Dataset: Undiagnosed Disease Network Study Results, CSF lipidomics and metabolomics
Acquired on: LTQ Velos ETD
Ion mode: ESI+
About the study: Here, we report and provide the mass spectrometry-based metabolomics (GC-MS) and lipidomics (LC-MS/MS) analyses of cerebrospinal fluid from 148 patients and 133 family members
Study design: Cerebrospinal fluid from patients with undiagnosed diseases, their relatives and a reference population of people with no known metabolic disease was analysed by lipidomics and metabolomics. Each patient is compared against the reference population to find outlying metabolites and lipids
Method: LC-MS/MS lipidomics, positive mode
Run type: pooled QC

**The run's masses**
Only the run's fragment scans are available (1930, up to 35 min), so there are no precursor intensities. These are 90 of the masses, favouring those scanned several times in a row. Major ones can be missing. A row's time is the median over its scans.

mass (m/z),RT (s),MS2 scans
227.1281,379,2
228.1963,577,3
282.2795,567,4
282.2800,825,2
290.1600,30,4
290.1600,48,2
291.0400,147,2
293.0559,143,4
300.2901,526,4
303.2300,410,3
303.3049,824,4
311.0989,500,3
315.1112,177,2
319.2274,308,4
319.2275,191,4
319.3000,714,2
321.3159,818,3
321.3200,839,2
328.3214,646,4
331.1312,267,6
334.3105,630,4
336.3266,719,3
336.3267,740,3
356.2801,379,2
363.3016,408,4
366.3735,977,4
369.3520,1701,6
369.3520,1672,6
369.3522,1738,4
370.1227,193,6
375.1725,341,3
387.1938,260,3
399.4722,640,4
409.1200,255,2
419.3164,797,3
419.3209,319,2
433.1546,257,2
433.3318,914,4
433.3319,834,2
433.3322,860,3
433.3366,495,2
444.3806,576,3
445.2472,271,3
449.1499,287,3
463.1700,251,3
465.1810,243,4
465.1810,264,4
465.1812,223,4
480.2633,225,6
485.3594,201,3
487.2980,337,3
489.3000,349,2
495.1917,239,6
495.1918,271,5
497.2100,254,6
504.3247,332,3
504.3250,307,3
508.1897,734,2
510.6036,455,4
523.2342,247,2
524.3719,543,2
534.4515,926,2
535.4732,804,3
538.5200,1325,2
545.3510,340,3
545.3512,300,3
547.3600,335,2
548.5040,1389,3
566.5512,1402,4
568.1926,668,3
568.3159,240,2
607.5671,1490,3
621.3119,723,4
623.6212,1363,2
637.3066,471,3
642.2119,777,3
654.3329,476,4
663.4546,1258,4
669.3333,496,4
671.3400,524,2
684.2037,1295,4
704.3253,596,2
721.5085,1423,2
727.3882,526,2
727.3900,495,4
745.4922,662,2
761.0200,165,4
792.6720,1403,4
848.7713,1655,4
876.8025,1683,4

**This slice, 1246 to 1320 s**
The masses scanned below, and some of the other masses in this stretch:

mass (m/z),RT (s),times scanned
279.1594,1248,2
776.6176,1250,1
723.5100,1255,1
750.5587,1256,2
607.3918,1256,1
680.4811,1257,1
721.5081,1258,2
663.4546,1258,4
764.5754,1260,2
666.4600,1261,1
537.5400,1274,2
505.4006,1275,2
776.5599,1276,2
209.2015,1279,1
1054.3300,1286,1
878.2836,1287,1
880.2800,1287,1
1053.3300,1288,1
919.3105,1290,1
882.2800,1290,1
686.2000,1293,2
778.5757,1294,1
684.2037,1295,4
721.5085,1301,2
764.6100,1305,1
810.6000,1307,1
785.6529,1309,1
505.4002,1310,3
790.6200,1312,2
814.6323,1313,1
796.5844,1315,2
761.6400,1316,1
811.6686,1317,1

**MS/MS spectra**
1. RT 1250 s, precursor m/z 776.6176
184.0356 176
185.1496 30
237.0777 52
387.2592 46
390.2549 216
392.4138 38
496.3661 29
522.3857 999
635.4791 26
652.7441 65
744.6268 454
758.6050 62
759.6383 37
Ion formula probably C43H87NO8P+. A better scan would help confirm this.

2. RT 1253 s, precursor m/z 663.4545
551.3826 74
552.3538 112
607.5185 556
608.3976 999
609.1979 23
Composition C42H64O4P+; not identified further. A better scan would help confirm this.

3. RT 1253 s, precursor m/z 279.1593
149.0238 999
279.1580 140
Ion C16H23O4+, likely [M+H]+ of C16H22O4; structure open.
Structure candidates for C16H22O4 [M+H]+, most likely first:
Dibutyl phthalate, CCCCOC(=O)c1ccccc1C(=O)OCCCC, p=0.30
Octyl hydrogen phthalate, CCCCCCCCOC(=O)c1ccccc1C(=O)O, p=0.07
Diisobutyl phthalate, CC(C)COC(=O)c1ccccc1C(=O)OCC(C)C, p=0.06
something else, p=0.57
Annotated peaks:
149.0238: C8H5O3+
279.1580: C16H23O4+ precursor

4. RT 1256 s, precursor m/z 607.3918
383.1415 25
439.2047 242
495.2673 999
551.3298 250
Ion C38H56O4P+, likely [M+H]+ of C38H55O4P; structure open.
Structure candidates for C38H55O4P [M+H]+, most likely first:
CC(C)(C)c1ccc(OP(=O)(Oc2ccc(C(C)(C)C)cc2C(C)(C)C)Oc2ccc(C(C)(C)C)cc2C(C)(C)C)cc1 (in silico), p=0.16
(2-tert-butylphenyl) bis(2,4-ditert-butylphenyl) phosphate, CC(C)(C)c1ccc(OP(=O)(Oc2ccccc2C(C)(C)C)Oc2ccc(C(C)(C)C)cc2C(C)(C)C)c(C(C)(C)C)c1, p=0.04
something else, p=0.80
Annotated peaks:
439.2047: C26H32O4P+
495.2673: C30H40O4P+
551.3298: C34H48O4P+

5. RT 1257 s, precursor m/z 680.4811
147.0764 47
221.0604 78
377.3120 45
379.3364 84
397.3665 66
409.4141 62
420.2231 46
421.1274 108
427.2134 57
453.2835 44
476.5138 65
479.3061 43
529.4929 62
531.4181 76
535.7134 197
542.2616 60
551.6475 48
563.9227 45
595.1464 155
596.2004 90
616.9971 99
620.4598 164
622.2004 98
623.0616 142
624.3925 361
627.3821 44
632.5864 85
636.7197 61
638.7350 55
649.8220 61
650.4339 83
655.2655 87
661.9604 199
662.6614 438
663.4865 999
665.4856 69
Ion formula probably C42H67NO4P+. Another ion of the same compound would help confirm this.

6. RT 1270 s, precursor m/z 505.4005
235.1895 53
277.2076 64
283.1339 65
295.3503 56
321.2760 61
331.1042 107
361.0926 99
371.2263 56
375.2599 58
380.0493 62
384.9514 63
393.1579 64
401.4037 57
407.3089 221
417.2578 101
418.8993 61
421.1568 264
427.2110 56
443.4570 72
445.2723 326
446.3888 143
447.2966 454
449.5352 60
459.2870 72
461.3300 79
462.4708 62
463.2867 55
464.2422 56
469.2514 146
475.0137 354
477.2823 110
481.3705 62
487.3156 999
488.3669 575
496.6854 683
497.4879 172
Ion formula probably C30H53N2O4+. A better scan would help confirm this.

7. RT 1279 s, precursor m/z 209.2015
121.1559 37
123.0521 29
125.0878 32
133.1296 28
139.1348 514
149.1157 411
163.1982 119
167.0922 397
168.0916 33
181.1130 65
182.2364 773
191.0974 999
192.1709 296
Composition C13H25N2+; not identified further. A better scan would help confirm this.

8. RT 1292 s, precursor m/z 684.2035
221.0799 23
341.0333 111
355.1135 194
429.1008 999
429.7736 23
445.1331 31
Reads as siloxane background ion. A better scan would help confirm this.

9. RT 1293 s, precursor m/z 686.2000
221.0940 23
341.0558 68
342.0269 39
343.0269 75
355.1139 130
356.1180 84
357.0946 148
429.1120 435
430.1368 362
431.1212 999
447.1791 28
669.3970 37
Reads as siloxane background ion. A better scan would help confirm this.

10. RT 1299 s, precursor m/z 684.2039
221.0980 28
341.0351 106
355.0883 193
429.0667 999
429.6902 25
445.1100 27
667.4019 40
Reads as siloxane background ion. A better scan would help confirm this.

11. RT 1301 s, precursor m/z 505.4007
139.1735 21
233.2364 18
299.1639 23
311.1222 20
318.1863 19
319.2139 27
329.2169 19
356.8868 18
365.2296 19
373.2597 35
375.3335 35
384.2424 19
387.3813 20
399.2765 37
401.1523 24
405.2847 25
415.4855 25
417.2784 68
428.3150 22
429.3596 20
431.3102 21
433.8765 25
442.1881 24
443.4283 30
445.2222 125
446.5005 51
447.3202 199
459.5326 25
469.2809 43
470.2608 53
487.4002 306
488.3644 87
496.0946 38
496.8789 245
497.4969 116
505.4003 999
Ion formula probably C30H53N2O4+. A better scan would help confirm this.

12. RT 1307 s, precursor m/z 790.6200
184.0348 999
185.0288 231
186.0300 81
Ion formula probably C47H84NO8+. A better scan would help confirm this. Much of the strong signal is not assigned to this ion.

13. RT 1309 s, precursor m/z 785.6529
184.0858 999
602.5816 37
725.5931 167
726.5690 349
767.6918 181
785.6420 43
Probably SM 40:2;O2, C45H89N2O6P, as [M+H]+. A better scan would help confirm this.

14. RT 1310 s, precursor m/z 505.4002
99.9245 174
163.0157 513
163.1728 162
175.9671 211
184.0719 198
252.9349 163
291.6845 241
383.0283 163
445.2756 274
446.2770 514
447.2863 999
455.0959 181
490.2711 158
Ion formula probably C30H53N2O4+. A better scan would help confirm this.

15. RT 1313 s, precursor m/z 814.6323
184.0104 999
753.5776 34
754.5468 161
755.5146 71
Composition C46H89NO8P+; not identified further. A better scan would help confirm this.

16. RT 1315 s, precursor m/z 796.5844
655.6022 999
Composition C45H83NO8P+; not identified further. A better scan would help confirm this.
Annotated peaks:
655.6022: C44H79O3+

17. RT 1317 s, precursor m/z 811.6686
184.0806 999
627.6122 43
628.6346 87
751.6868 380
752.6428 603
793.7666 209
Ion formula probably C47H92N2O6P+. A better scan would help confirm this.

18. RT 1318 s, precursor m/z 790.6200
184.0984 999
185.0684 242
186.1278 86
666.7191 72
Ion formula probably C47H84NO8+. A better scan would help confirm this.

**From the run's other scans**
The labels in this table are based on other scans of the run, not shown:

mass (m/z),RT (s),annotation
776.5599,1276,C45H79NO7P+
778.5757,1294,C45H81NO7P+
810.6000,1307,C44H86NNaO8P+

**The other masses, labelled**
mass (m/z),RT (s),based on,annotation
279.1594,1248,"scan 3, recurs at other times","probably C16H22O4 [M+H]+ (perhaps background, or a peak's tail)"
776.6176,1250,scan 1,tentatively C43H87NO8P+
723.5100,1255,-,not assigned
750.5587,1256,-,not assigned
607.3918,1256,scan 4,probably C38H55O4P [M+H]+
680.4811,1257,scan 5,tentatively C42H67NO4P+
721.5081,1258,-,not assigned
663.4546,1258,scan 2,probably C42H64O4P+
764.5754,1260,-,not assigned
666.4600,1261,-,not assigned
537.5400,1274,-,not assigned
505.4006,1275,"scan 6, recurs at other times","tentatively C30H53N2O4+ (perhaps background, or a peak's tail)"
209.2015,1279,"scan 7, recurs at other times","probably C13H25N2+ (perhaps background, or a peak's tail)"
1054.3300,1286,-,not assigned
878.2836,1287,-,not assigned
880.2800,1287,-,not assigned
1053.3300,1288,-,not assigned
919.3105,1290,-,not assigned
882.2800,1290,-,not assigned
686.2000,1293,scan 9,probably a siloxane background ion
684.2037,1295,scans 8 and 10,probably a siloxane background ion
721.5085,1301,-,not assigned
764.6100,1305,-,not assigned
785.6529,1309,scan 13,"likely SM 40:2;O2, C45H89N2O6P [M+H]+"
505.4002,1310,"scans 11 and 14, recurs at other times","tentatively C30H53N2O4+ (perhaps background, or a peak's tail)"
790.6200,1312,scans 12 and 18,tentatively C47H84NO8+ (the spectrum may be mixed)
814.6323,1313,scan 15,probably C46H89NO8P+
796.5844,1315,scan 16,probably C45H83NO8P+
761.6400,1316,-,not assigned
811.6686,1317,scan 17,tentatively C47H92N2O6P+